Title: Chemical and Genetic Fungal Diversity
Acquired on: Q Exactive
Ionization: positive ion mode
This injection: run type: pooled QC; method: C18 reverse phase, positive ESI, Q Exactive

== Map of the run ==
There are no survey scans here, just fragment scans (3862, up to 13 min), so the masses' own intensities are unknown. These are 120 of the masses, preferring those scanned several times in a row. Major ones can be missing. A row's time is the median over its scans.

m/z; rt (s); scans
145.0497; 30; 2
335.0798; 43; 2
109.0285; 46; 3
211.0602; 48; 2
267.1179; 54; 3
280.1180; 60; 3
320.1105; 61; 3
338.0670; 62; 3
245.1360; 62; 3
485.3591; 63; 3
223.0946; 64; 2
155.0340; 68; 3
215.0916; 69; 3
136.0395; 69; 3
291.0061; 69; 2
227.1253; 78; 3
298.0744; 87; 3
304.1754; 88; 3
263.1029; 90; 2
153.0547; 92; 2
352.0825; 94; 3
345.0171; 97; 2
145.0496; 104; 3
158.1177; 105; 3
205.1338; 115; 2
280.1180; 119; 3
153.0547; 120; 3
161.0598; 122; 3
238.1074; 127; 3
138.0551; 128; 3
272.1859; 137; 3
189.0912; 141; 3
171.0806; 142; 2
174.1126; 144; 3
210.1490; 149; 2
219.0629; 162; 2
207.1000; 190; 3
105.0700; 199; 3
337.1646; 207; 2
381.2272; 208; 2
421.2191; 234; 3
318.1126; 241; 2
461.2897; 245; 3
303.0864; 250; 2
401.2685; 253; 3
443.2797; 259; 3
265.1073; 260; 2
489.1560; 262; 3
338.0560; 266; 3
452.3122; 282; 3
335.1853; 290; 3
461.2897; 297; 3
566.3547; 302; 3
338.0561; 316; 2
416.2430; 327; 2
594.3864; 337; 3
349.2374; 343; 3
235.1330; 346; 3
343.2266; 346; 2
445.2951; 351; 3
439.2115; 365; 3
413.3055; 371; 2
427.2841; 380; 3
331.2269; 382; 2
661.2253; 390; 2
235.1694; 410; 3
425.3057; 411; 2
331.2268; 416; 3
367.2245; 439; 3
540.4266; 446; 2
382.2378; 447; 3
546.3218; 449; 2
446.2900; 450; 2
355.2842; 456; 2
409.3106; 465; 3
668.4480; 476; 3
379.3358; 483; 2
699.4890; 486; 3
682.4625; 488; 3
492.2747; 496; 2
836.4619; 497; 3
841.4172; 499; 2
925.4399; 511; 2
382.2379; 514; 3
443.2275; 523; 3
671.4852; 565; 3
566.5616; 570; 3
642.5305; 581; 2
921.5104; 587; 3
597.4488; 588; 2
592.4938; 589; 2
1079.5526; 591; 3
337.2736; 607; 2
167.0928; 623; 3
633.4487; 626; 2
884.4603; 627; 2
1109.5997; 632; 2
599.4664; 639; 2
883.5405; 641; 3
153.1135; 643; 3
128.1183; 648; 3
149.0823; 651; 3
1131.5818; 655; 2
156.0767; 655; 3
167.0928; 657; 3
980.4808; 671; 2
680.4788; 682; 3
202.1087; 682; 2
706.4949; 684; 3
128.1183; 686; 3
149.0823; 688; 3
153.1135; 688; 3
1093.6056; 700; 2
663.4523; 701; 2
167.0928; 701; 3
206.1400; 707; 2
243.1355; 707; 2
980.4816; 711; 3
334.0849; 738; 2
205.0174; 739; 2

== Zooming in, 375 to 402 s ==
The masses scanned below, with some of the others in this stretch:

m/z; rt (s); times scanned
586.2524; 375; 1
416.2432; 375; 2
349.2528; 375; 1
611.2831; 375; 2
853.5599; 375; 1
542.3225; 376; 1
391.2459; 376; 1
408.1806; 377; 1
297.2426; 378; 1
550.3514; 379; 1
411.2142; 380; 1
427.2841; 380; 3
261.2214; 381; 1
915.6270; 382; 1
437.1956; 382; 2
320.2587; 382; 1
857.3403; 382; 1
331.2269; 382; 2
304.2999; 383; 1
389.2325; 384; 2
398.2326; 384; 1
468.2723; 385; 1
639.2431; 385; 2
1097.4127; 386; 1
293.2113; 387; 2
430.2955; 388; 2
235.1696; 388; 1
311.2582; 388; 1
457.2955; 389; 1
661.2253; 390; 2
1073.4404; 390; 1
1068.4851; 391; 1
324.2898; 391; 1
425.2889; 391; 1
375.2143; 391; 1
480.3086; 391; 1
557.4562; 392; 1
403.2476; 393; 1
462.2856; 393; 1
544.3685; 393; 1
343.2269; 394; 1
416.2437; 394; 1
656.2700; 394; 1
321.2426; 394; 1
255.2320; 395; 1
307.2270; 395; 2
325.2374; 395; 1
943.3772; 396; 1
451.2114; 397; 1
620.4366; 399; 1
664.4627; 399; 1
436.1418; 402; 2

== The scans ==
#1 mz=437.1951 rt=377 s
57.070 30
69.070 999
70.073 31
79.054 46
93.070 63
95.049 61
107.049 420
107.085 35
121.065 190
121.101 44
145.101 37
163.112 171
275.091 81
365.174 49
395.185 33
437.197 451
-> Best ion formula, uncertain: C26H29O6+.
Peak assignments: m/z 437.197 C26H29O6+ (precursor) | m/z 365.174 C23H25O4+ (loss of C3H4O2) | m/z 275.091 C15H15O5+ (loss of C11H14O) | m/z 163.112 C11H15O+ | m/z 121.101 C9H13+ | m/z 121.065 C8H9O+ | m/z 107.049 C7H7O+ | m/z 95.049 C6H7O+ | m/z 93.070 C7H9+ | m/z 79.054 C6H7+ | m/z 69.070 C5H9+

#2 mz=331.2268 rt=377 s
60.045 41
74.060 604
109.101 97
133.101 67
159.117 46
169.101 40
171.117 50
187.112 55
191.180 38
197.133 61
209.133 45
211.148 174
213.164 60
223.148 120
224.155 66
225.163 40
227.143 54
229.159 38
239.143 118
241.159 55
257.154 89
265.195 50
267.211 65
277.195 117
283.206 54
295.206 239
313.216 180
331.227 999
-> Composition C21H31O3+; not identified further.
Chance of each structure for C21H30O3 [M+H]+: Bezisterim, C#CC1(O)CCC2C3C(O)C=C4CC(O)CCC4(C)C3CCC21C 13% | CC=C(C)C1C(C)=CC2C(O)CCC(C)C2C1=CC=CCC(=O)O 7% | other 80%
Peak assignments: m/z 331.227 C21H31O3+ (precursor) | m/z 313.216 C21H29O2+ (loss of H2O) | m/z 295.206 C21H27O+ (loss of 2 H2O) | m/z 283.206 C20H27O+ (loss of CH4O2) | m/z 277.195 C21H25+ (loss of 3 H2O) | m/z 267.211 C20H27+ (loss of CH2O2 + H2O) | m/z 265.195 C20H25+ | m/z 257.154 C17H21O2+ (loss of C4H10O) | m/z 241.159 C17H21O+ (loss of C4H10O2) | m/z 229.159 C16H21O+ (loss of C5H10O2) | m/z 227.143 C16H19O+ (loss of C5H12O2) | m/z 225.163 C17H21+ (loss of C4H10O3) | m/z 224.155 C17H20+• | m/z 213.164 C16H21+ (loss of C5H10O3) | m/z 211.148 C16H19+ (loss of C5H12O3) | m/z 197.133 C15H17+ (loss of C6H14O3) | m/z 191.180 C14H23+ (loss of C7H8O3) | m/z 187.112 C13H15O+ (loss of C8H16O2) | m/z 171.117 C13H15+ (loss of C8H16O3) | m/z 169.101 C13H13+ (loss of C8H18O3) | m/z 159.117 C12H15+ (loss of C9H16O3) | m/z 133.101 C10H13+ (loss of C11H18O3) | m/z 109.101 C8H13+

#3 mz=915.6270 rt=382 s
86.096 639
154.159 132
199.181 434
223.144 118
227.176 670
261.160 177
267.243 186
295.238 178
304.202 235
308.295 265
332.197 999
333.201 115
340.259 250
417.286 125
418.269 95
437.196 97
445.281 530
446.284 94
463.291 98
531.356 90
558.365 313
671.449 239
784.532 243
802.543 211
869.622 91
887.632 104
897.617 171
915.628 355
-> Ion C48H83N8O9+, likely [M+H]+ of C48H82N8O9; structure open.
Peak assignments: m/z 915.628 C48H83N8O9+ (precursor) | m/z 897.617 C48H81N8O8+ (loss of H2O) | m/z 887.632 C47H83N8O8+ (loss of CO) | m/z 869.622 C47H81N8O7+ (loss of CH2O2) | m/z 802.543 C42H72N7O8+ (loss of C6H11NO) | m/z 784.532 C42H70N7O7+ (loss of C6H13NO2) | m/z 671.449 C36H59N6O6+ | m/z 418.269 C23H36N3O4+ | m/z 340.259 C18H34N3O3+ | m/z 332.197 C18H26N3O3+ | m/z 308.295 C20H38NO+ | m/z 304.202 C17H26N3O2+ | m/z 295.238 C17H31N2O2+ | m/z 267.243 C16H31N2O+ | m/z 261.160 C15H21N2O2+ | m/z 227.176 C12H23N2O2+ | m/z 223.144 C12H19N2O2+ | m/z 199.181 C11H23N2O+ | m/z 154.159 C10H20N+ | m/z 86.096 C5H12N+

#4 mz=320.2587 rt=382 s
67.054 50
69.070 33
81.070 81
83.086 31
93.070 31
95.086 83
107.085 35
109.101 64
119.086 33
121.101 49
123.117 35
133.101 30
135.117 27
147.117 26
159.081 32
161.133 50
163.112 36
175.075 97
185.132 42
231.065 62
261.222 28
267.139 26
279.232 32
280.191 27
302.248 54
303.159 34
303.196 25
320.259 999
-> Composition C20H34NO2+; not identified further.
Peak assignments: m/z 320.259 C20H34NO2+ (precursor) | m/z 302.248 C20H32NO+ (loss of H2O) | m/z 279.232 C18H31O2+ (loss of C2H3N) | m/z 261.222 C18H29O+ (loss of C2H5NO) | m/z 175.075 C11H11O2+ | m/z 163.112 C11H15O+ (loss of C9H19NO) | m/z 161.133 C12H17+ (loss of C8H17NO2) | m/z 159.081 C11H11O+ | m/z 147.117 C11H15+ (loss of C9H19NO2) | m/z 135.117 C10H15+ (loss of C10H19NO2) | m/z 133.101 C10H13+ (loss of C10H21NO2) | m/z 123.117 C9H15+ (loss of C11H19NO2) | m/z 121.101 C9H13+ (loss of C11H21NO2) | m/z 119.086 C9H11+ | m/z 109.101 C8H13+ | m/z 107.085 C8H11+ | m/z 95.086 C7H11+ | m/z 93.070 C7H9+ | m/z 83.086 C6H11+ | m/z 81.070 C6H9+ | m/z 69.070 C5H9+ | m/z 67.054 C5H7+

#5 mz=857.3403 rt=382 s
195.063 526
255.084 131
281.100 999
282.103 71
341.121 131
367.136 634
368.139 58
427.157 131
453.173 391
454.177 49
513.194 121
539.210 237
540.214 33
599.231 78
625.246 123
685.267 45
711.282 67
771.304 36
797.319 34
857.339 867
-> Ion C38H58NaO20+, likely [M+Na]+ of C38H58O20; structure open.
Chance of each structure for C38H58O20 [M+Na]+: CC(=O)OC(C)CC(=O)OC(C)CC(=O)OC(C)CC(=O)OC(C)CC(=O)OC(C)CC(=O)OC(C)CC(=O)OC(C)CC(=O)OC(C)CC(=O)OC(C)CC(=O)O (in silico) 22% | other 78%
Peak assignments: m/z 857.339 C38H58NaO20+ (precursor) | m/z 711.282 C32H48NaO16+ (loss of C6H10O4) | m/z 685.267 C30H46NaO16+ (loss of C8H12O4) | m/z 625.246 C28H42NaO14+ | m/z 599.231 C26H40NaO14+ | m/z 539.210 C24H36NaO12+ | m/z 513.194 C22H34NaO12+ | m/z 453.173 C20H30NaO10+ | m/z 427.157 C18H28NaO10+ | m/z 367.136 C16H24NaO8+ | m/z 341.121 C14H22NaO8+ | m/z 281.100 C12H18NaO6+ | m/z 255.084 C10H16NaO6+ | m/z 195.063 C8H12NaO4+

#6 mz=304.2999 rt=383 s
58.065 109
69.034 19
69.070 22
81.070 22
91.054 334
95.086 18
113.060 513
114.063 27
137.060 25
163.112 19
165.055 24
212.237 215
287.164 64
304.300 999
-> Composition C21H38N+; not identified further.
Peak assignments: m/z 304.300 C21H38N+ (precursor) | m/z 212.237 C14H30N+ (loss of C7H8) | m/z 91.054 C7H7+ | m/z 81.070 C6H9+ | m/z 69.070 C5H9+ | m/z 58.065 C3H8N+

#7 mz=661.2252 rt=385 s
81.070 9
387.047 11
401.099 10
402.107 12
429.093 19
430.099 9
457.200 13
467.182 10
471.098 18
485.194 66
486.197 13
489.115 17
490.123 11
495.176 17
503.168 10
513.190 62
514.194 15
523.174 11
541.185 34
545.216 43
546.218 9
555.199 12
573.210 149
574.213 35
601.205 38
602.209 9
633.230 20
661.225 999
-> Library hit: O=C1C(=C2C(=O)C(C)(OC(C)=O)C(=O)C3=COC4(C=C32)CCCC(C)O4)C2CC3(CCCC(C)O3)OC=C2C(=O)C1(C)OC(C)=O; C34H38O12; [M+Na]+. A positional isomer or stereoisomer could give the same spectrum.
Peak assignments: m/z 661.225 C34H38NaO12+ (precursor) | m/z 633.230 C33H38NaO11+ (loss of CO) | m/z 601.205 C32H34NaO10+ (loss of C2H4O2) | m/z 573.210 C31H34NaO9+ (loss of C3H4O3) | m/z 555.199 C31H32NaO8+ (loss of C3H6O4) | m/z 503.168 C27H28NaO8+ (loss of C7H10O4) | m/z 489.115 C25H22NaO9+ (loss of C9H16O3) | m/z 485.194 C28H30NaO6+ (loss of C6H8O6) | m/z 467.182 C28H28NaO5+ (loss of C6H10O7) | m/z 429.093 C23H18NaO7+ | m/z 401.099 C22H18NaO6+ | m/z 387.047 C20H12NaO7+ | m/z 81.070 C6H9+

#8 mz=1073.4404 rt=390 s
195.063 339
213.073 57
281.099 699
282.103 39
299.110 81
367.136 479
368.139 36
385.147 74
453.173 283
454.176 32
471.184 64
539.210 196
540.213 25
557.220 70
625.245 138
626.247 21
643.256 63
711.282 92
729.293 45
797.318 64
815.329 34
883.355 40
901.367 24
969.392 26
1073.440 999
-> Ion C48H74NaO25+, likely [M+Na]+ of C48H74O25; structure open.
Chance of each structure for C48H74O25 [M+Na]+: CC(O)CC(=O)OC(C)CC(=O)OC(C)CC(=O)OC(C)CC(=O)OC(C)CC(=O)OC(C)CC(=O)OC(C)CC(=O)OC(C)CC(=O)OC(C)CC(=O)OC(C)CC(=O)OC(C)CC(=O)OC(C)CC(=O)O (in silico) 22% | other 78%
Peak assignments: m/z 1073.440 C48H74NaO25+ (precursor) | m/z 883.355 C40H60NaO20+ (loss of C8H14O5) | m/z 815.329 C36H56NaO19+ | m/z 797.318 C36H54NaO18+ | m/z 729.293 C32H50NaO17+ | m/z 711.282 C32H48NaO16+ | m/z 643.256 C28H44NaO15+ | m/z 625.245 C28H42NaO14+ | m/z 471.184 C20H32NaO11+ | m/z 453.173 C20H30NaO10+ | m/z 385.147 C16H26NaO9+ | m/z 367.136 C16H24NaO8+ | m/z 299.110 C12H20NaO7+ | m/z 281.099 C12H18NaO6+ | m/z 213.073 C8H14NaO5+ | m/z 195.063 C8H12NaO4+

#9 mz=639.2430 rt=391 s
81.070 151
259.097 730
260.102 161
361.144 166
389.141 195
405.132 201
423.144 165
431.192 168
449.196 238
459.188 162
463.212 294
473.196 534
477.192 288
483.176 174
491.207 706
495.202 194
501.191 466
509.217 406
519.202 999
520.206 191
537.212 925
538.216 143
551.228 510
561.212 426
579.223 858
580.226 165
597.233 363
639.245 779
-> Elutes with scan 7, and the two masses fit one molecule, C34H38O12, as [M+Na]+ there and [M+H]+ here. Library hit: CC(=O)OC1(C)C(=O)C2=COC3(C=C2C(=C2C(=O)C(C)(OC(C)=O)C(=O)C4=COC5(CCCC(C)O5)CC42)C1=O)CCCC(C)O3; C34H38O12; [M+H]+.
Peak assignments: m/z 639.245 C34H39O12+ (precursor) | m/z 597.233 C32H37O11+ (loss of C2H2O) | m/z 579.223 C32H35O10+ (loss of C2H4O2) | m/z 561.212 C32H33O9+ (loss of C2H6O3) | m/z 551.228 C31H35O9+ (loss of C3H4O3) | m/z 537.212 C30H33O9+ (loss of C4H6O3) | m/z 519.202 C30H31O8+ (loss of C4H8O4) | m/z 509.217 C29H33O8+ (loss of C5H6O4) | m/z 501.191 C30H29O7+ (loss of C4H10O5) | m/z 495.202 C28H31O8+ (loss of C6H8O4) | m/z 491.207 C29H31O7+ (loss of C5H8O5) | m/z 477.192 C28H29O7+ (loss of C6H10O5) | m/z 473.196 C29H29O6+ (loss of C5H10O6) | m/z 463.212 C28H31O6+ (loss of C6H8O6) | m/z 459.188 C21H31O11+ (loss of C13H8O) | m/z 449.196 C27H29O6+ (loss of C7H10O6) | m/z 431.192 C20H31O10+ | m/z 423.144 C24H23O7+ | m/z 405.132 C24H21O6+ | m/z 361.144 C23H21O4+ | m/z 259.097 C15H15O4+ | m/z 81.070 C6H9+

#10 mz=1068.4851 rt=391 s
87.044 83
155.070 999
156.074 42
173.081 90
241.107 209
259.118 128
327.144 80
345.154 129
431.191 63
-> Appears at about the same time as scan 8, and the two masses fit one molecule, C48H74O25, as [M+Na]+ there and [M+NH4]+ here. That would make the ion C48H78NO25+.
Chance of each structure for C48H74O25 [M+NH4]+: CC(O)CC(=O)OC(C)CC(=O)OC(C)CC(=O)OC(C)CC(=O)OC(C)CC(=O)OC(C)CC(=O)OC(C)CC(=O)OC(C)CC(=O)OC(C)CC(=O)OC(C)CC(=O)OC(C)CC(=O)OC(C)CC(=O)O (in silico) 21% | other 79%
Peak assignments: m/z 431.191 C20H31O10+ | m/z 345.154 C16H25O8+ | m/z 327.144 C16H23O7+ | m/z 259.118 C12H19O6+ | m/z 241.107 C12H17O5+ | m/z 173.081 C8H13O4+ | m/z 155.070 C8H11O3+ | m/z 87.044 C4H7O2+

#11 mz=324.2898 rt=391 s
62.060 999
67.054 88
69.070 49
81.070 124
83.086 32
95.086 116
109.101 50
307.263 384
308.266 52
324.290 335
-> Lipid NAE 18:2 (C20H37NO2, [M+H]+); chains and positions are not fixed.
Peak assignments: m/z 324.290 C20H38NO2+ (precursor) | m/z 307.263 C20H35O2+ (loss of NH3) | m/z 109.101 C8H13+ | m/z 95.086 C7H11+ | m/z 81.070 C6H9+ | m/z 69.070 C5H9+ | m/z 67.054 C5H7+ | m/z 62.060 C2H8NO+

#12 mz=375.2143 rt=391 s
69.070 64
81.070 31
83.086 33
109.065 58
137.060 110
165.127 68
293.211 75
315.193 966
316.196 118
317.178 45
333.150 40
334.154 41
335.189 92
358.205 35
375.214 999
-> Ion C20H32NaO5+, likely [M+Na]+ of C20H32O5; structure open.
Peak assignments: m/z 375.214 C20H32NaO5+ (precursor) | m/z 315.193 C18H28NaO3+ (loss of C2H4O2) | m/z 293.211 C18H29O3+ (loss of C2H3NaO2) | m/z 165.127 C11H17O+ | m/z 137.060 C8H9O2+ | m/z 109.065 C7H9O+ | m/z 69.070 C5H9+

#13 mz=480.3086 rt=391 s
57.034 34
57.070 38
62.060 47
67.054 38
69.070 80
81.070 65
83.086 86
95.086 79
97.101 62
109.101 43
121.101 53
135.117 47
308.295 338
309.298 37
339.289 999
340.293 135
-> Lipid: LPE 18:1 (C23H46NO7P, [M+H]+).
Peak assignments: m/z 339.289 C21H39O3+ (loss of C2H8NO4P) | m/z 308.295 C20H38NO+ (loss of C3H9O6P) | m/z 135.117 C10H15+ | m/z 121.101 C9H13+ | m/z 109.101 C8H13+ | m/z 97.101 C7H13+ | m/z 95.086 C7H11+ | m/z 83.086 C6H11+ | m/z 81.070 C6H9+ | m/z 69.070 C5H9+ | m/z 62.060 C2H8NO+

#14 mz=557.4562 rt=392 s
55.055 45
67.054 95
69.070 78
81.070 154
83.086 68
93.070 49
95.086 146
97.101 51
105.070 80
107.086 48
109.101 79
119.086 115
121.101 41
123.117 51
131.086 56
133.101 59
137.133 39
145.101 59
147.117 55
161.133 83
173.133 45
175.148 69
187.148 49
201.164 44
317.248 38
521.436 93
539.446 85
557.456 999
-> Composition C36H61O4+; not identified further.
Peak assignments: m/z 557.456 C36H61O4+ (precursor) | m/z 539.446 C36H59O3+ (loss of H2O) | m/z 521.436 C36H57O2+ (loss of 2 H2O) | m/z 317.248 C21H33O2+ | m/z 201.164 C15H21+ | m/z 187.148 C14H19+ | m/z 175.148 C13H19+ | m/z 173.133 C13H17+ | m/z 161.133 C12H17+ | m/z 147.117 C11H15+ | m/z 145.101 C11H13+ | m/z 137.133 C10H17+ | m/z 133.101 C10H13+ | m/z 131.086 C10H11+ | m/z 123.117 C9H15+ | m/z 121.101 C9H13+ | m/z 119.086 C9H11+ | m/z 109.101 C8H13+ | m/z 107.086 C8H11+ | m/z 105.070 C8H9+ | m/z 97.101 C7H13+ | m/z 95.086 C7H11+ | m/z 93.070 C7H9+ | m/z 83.086 C6H11+ | m/z 81.070 C6H9+ | m/z 69.070 C5H9+ | m/z 67.054 C5H7+ | m/z 55.055 C4H7+

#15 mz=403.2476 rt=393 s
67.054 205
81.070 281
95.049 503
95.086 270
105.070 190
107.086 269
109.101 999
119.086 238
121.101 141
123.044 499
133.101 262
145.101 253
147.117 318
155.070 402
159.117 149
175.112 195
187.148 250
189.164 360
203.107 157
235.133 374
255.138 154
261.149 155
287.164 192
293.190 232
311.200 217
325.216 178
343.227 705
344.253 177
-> Ion C24H35O5+, likely [M+H]+ of C24H34O5; structure open.
Peak assignments: m/z 343.227 C22H31O3+ (loss of C2H4O2) | m/z 325.216 C22H29O2+ (loss of C2H6O3) | m/z 311.200 C21H27O2+ (loss of C3H8O3) | m/z 293.190 C21H25O+ | m/z 287.164 C18H23O3+ (loss of C6H12O2) | m/z 261.149 C16H21O3+ (loss of C8H14O2) | m/z 255.138 C17H19O2+ (loss of C7H16O3) | m/z 235.133 C14H19O3+ (loss of C10H16O2) | m/z 203.107 C13H15O2+ | m/z 189.164 C14H21+ | m/z 187.148 C14H19+ | m/z 175.112 C12H15O+ | m/z 159.117 C12H15+ | m/z 155.070 C8H11O3+ | m/z 147.117 C11H15+ | m/z 145.101 C11H13+ | m/z 133.101 C10H13+ | m/z 123.044 C7H7O2+ | m/z 121.101 C9H13+ | m/z 119.086 C9H11+ | m/z 109.101 C8H13+ | m/z 107.086 C8H11+ | m/z 105.070 C8H9+ | m/z 95.086 C7H11+ | m/z 95.049 C6H7O+ | m/z 81.070 C6H9+ | m/z 67.054 C5H7+

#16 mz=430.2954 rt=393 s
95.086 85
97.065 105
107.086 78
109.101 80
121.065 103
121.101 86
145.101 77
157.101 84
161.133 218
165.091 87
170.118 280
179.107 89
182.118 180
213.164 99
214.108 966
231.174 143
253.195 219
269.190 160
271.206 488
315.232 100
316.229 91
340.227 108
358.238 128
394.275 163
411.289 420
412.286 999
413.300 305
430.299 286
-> C26H39NO4, [M+H]+: CCC(C)c1c(O)c(C(=O)C2C3C(C)CC(C)CC3C=CC2C2(C)OC2C)c(O)n1C or an isomer (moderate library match).
Peak assignments: m/z 430.299 C26H40NO4+ (precursor) | m/z 412.286 C26H38NO3+ (loss of H2O) | m/z 394.275 C26H36NO2+ (loss of 2 H2O) | m/z 358.238 C22H32NO3+ (loss of C4H8O) | m/z 340.227 C22H30NO2+ (loss of C4H10O2) | m/z 231.174 C16H23O+ (loss of C10H17NO3) | m/z 214.108 C10H16NO4+ | m/z 213.164 C16H21+ | m/z 182.118 C10H16NO2+ | m/z 170.118 C9H16NO2+ | m/z 161.133 C12H17+ | m/z 145.101 C11H13+ | m/z 121.101 C9H13+ | m/z 109.101 C8H13+ | m/z 107.086 C8H11+ | m/z 97.065 C6H9O+ | m/z 95.086 C7H11+

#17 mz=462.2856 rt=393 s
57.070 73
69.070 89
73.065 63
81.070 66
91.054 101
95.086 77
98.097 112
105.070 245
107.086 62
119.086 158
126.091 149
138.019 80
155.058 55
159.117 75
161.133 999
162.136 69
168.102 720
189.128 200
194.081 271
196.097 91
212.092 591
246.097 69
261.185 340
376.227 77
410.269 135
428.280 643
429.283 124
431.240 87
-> Ion C26H40NO6+, likely [M+H]+ of C26H39NO6; structure open.
Peak assignments: m/z 376.227 C25H30NO2+ | m/z 261.185 C17H25O2+ | m/z 246.097 C10H16NO6+ | m/z 212.092 C10H14NO4+ | m/z 196.097 C10H14NO3+ | m/z 194.081 C10H12NO3+ | m/z 189.128 C13H17O+ | m/z 168.102 C9H14NO2+ | m/z 161.133 C12H17+ | m/z 159.117 C12H15+ | m/z 138.019 C6H4NO3+ | m/z 126.091 C7H12NO+ | m/z 119.086 C9H11+ | m/z 107.086 C8H11+ | m/z 105.070 C8H9+ | m/z 98.097 C6H12N+ | m/z 95.086 C7H11+ | m/z 91.054 C7H7+ | m/z 81.070 C6H9+ | m/z 73.065 C4H9O+ | m/z 69.070 C5H9+ | m/z 57.070 C4H9+

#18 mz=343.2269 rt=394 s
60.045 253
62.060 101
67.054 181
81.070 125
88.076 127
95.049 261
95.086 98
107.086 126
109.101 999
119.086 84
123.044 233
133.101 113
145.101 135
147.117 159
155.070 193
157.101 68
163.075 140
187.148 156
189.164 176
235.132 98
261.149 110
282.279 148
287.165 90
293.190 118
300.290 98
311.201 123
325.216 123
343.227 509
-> Composition C22H31O3+; not identified further.
Peak assignments: m/z 343.227 C22H31O3+ (precursor) | m/z 325.216 C22H29O2+ (loss of H2O) | m/z 311.201 C21H27O2+ (loss of CH4O) | m/z 293.190 C21H25O+ | m/z 287.165 C18H23O3+ (loss of C4H8) | m/z 261.149 C16H21O3+ (loss of C6H10) | m/z 235.132 C14H19O3+ (loss of C8H12) | m/z 189.164 C14H21+ (loss of C8H10O3) | m/z 187.148 C14H19+ (loss of C8H12O3) | m/z 163.075 C10H11O2+ (loss of C12H20O) | m/z 157.101 C12H13+ (loss of C10H18O3) | m/z 155.070 C8H11O3+ (loss of C14H20) | m/z 147.117 C11H15+ (loss of C11H16O3) | m/z 145.101 C11H13+ (loss of C11H18O3) | m/z 133.101 C10H13+ | m/z 123.044 C7H7O2+ | m/z 119.086 C9H11+ | m/z 109.101 C8H13+ | m/z 107.086 C8H11+ | m/z 95.086 C7H11+ | m/z 95.049 C6H7O+ | m/z 81.070 C6H9+ | m/z 67.054 C5H7+

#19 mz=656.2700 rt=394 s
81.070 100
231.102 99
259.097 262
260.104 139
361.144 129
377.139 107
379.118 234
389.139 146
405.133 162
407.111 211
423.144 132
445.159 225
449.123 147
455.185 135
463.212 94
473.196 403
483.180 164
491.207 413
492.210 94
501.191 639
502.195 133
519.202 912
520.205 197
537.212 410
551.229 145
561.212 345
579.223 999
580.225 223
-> Comes out with scan 7, and together they fit one molecule, C34H38O12, as [M+Na]+ there and [M+NH4]+ here. That would make the ion C34H42NO12+.
Peak assignments: m/z 579.223 C32H35O10+ (loss of C2H7NO2) | m/z 561.212 C32H33O9+ | m/z 551.229 C31H35O9+ (loss of C3H7NO3) | m/z 537.212 C30H33O9+ (loss of C4H9NO3) | m/z 519.202 C30H31O8+ (loss of C4H11NO4) | m/z 491.207 C29H31O7+ (loss of C5H11NO5) | m/z 473.196 C29H29O6+ (loss of C5H13NO6) | m/z 463.212 C28H31O6+ (loss of C6H11NO6) | m/z 449.123 C25H21O8+ | m/z 445.159 C19H27NO11+• | m/z 423.144 C24H23O7+ | m/z 407.111 C23H19O7+ | m/z 405.133 C24H21O6+ | m/z 389.139 C24H21O5+ | m/z 379.118 C22H19O6+ | m/z 377.139 C23H21O5+ | m/z 361.144 C23H21O4+ | m/z 260.104 C15H16O4+• | m/z 259.097 C15H15O4+ | m/z 231.102 C14H15O3+ | m/z 81.070 C6H9+

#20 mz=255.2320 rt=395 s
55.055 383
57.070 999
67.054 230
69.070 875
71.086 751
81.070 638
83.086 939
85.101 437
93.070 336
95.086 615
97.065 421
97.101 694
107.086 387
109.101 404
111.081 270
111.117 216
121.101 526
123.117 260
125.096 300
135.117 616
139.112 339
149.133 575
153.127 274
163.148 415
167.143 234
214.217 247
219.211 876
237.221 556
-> Composition C16H31O2+; not identified further.
Peak assignments: m/z 237.221 C16H29O+ (loss of H2O) | m/z 219.211 C16H27+ (loss of 2 H2O) | m/z 167.143 C11H19O+ (loss of C5H12O) | m/z 153.127 C10H17O+ (loss of C6H14O) | m/z 139.112 C9H15O+ (loss of C7H16O) | m/z 135.117 C10H15+ | m/z 125.096 C8H13O+ (loss of C8H18O) | m/z 123.117 C9H15+ (loss of C7H16O2) | m/z 121.101 C9H13+ | m/z 111.117 C8H15+ (loss of C8H16O2) | m/z 111.081 C7H11O+ (loss of C9H20O) | m/z 109.101 C8H13+ (loss of C8H18O2) | m/z 107.086 C8H11+ | m/z 97.101 C7H13+ (loss of C9H18O2) | m/z 97.065 C6H9O+ (loss of C10H22O) | m/z 95.086 C7H11+ (loss of C9H20O2) | m/z 93.070 C7H9+ | m/z 85.101 C6H13+ (loss of C10H18O2) | m/z 83.086 C6H11+ (loss of C10H20O2) | m/z 81.070 C6H9+ (loss of C10H22O2) | m/z 71.086 C5H11+ (loss of C11H20O2) | m/z 69.070 C5H9+ (loss of C11H22O2) | m/z 67.054 C5H7+ (loss of C11H24O2) | m/z 57.070 C4H9+ (loss of C12H22O2) | m/z 55.055 C4H7+

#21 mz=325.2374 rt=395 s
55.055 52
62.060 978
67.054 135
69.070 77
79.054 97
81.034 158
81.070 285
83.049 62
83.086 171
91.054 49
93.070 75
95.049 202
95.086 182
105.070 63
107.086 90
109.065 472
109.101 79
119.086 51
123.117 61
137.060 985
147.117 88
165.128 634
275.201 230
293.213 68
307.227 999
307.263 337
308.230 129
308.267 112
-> Ion C19H33O4+, likely [M+H]+ of C19H32O4; structure open.
Peak assignments: m/z 307.227 C19H31O3+ (loss of H2O) | m/z 275.201 C18H27O2+ | m/z 165.128 C11H17O+ (loss of C8H16O3) | m/z 147.117 C11H15+ (loss of C8H18O4) | m/z 137.060 C8H9O2+ (loss of C11H24O2) | m/z 123.117 C9H15+ | m/z 119.086 C9H11+ | m/z 109.101 C8H13+ | m/z 109.065 C7H9O+ | m/z 107.086 C8H11+ | m/z 105.070 C8H9+ | m/z 95.086 C7H11+ | m/z 95.049 C6H7O+ | m/z 93.070 C7H9+ | m/z 91.054 C7H7+ | m/z 83.086 C6H11+ | m/z 83.049 C5H7O+ | m/z 81.070 C6H9+ | m/z 81.034 C5H5O+ | m/z 79.054 C6H7+ | m/z 69.070 C5H9+ | m/z 67.054 C5H7+ | m/z 55.055 C4H7+

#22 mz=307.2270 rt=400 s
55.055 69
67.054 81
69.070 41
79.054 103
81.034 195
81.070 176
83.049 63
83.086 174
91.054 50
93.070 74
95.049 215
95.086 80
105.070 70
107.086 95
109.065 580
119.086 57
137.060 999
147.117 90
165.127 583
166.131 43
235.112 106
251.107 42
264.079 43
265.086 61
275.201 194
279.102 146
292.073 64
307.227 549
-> Elutes with scan 21, and the two masses fit one molecule, C19H32O4, as [M+H]+ there and [M+H-H2O]+ here. The ion is then C19H31O3+.
Peak assignments: m/z 307.227 C19H31O3+ (precursor) | m/z 275.201 C18H27O2+ (loss of CH4O) | m/z 165.127 C11H17O+ (loss of C8H14O2) | m/z 147.117 C11H15+ (loss of C8H16O3) | m/z 137.060 C8H9O2+ (loss of C11H22O) | m/z 119.086 C9H11+ (loss of C10H20O3) | m/z 109.065 C7H9O+ (loss of C12H22O2) | m/z 107.086 C8H11+ | m/z 105.070 C8H9+ | m/z 95.086 C7H11+ | m/z 95.049 C6H7O+ | m/z 93.070 C7H9+ | m/z 91.054 C7H7+ | m/z 83.086 C6H11+ | m/z 83.049 C5H7O+ | m/z 81.070 C6H9+ | m/z 81.034 C5H5O+ | m/z 79.054 C6H7+ | m/z 69.070 C5H9+ | m/z 67.054 C5H7+ | m/z 55.055 C4H7+

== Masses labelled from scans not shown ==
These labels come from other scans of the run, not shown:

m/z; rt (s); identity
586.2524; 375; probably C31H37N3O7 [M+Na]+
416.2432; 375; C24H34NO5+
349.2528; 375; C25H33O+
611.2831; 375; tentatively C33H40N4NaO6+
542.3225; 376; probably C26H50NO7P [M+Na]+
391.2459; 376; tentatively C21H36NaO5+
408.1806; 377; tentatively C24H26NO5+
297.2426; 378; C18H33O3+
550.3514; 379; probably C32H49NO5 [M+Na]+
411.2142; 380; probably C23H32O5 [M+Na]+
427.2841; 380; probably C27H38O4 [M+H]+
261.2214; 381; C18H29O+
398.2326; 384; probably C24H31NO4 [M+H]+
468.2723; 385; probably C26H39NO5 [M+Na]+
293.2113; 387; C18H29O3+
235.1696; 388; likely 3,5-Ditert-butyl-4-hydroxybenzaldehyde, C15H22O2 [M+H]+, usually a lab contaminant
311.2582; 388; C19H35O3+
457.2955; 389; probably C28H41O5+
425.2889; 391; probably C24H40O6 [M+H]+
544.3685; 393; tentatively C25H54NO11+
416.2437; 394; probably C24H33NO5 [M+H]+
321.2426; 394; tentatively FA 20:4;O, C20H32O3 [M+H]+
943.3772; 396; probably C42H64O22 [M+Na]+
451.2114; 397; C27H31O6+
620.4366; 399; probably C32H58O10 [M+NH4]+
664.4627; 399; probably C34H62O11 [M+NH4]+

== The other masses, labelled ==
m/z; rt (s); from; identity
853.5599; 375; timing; probably [2M+H]+ of the molecule that gives 427.2841 (C27H38O4)
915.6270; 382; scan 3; probably C48H82N8O9 [M+H]+
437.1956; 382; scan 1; tentatively C26H29O6+
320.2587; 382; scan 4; C20H34NO2+
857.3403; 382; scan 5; probably C38H58O20 [M+Na]+
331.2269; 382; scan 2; C21H31O3+
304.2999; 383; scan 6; C21H38N+
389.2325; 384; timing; probably [M+H]+ of the molecule that gives 411.2142 (C23H32O5)
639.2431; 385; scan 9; putatively CC(=O)OC1(C)C(=O)C2=COC3(C=C2C(=C2C(=O)C(C)(OC(C)=O)C(=O)C4=COC5(CCCC(C)O5)CC42)C1=O)CCCC(C)O3, C34H38O12 [M+H]+
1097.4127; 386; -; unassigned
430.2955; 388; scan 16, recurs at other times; tentatively CCC(C)c1c(O)c(C(=O)C2C3C(C)CC(C)CC3C=CC2C2(C)OC2C)c(O)n1C or an isomer, C26H39NO4 [M+H]+ (perhaps background, or a peak's tail)
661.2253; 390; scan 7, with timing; probably [M+Na]+ of the molecule that gives 639.2431 (C34H38O12)
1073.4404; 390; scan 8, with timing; probably [M+Na]+ of the molecule that gives 1068.4851 (C48H74O25)
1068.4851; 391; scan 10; probably C48H74O25 [M+NH4]+
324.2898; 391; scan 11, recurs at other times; NAE 18:2, C20H37NO2 [M+H]+ (perhaps background, or a peak's tail)
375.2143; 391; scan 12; probably C20H32O5 [M+Na]+
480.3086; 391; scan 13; LPE 18:1, C23H46NO7P [M+H]+
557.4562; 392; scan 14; C36H61O4+
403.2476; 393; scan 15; probably C24H34O5 [M+H]+
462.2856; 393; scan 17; probably C26H39NO6 [M+H]+
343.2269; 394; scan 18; C22H31O3+
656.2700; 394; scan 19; C34H42NO12+
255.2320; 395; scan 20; C16H31O2+
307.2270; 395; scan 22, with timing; probably [M+H-H2O]+ of the molecule that gives 325.2374 (C19H32O4)
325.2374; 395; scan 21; probably C19H32O4 [M+H]+
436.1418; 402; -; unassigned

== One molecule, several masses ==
- At 380 s, 2 masses probably come from one molecule, C23H32O5: 411.2142 [M+Na]+ and 389.2325 [M+H]+.
- At 380 s, 2 masses probably come from one molecule, C27H38O4: 427.2841 [M+H]+ and 853.5599 [2M+H]+.
- At 385 s, 2 masses probably come from one molecule, putatively CC(=O)OC1(C)C(=O)C2=COC3(C=C2C(=C2C(=O)C(C)(OC(C)=O)C(=O)C4=COC5(CCCC(C)O5)CC42)C1=O)CCCC(C)O3 (C34H38O12): 639.2431 [M+H]+ and 661.2253 [M+Na]+.
- At 391 s, 2 masses probably come from one molecule, C48H74O25: 1068.4851 [M+NH4]+ and 1073.4404 [M+Na]+.
- At 395 s, 2 masses probably come from one molecule, C19H32O4: 325.2374 [M+H]+ and 307.2270 [M+H-H2O]+.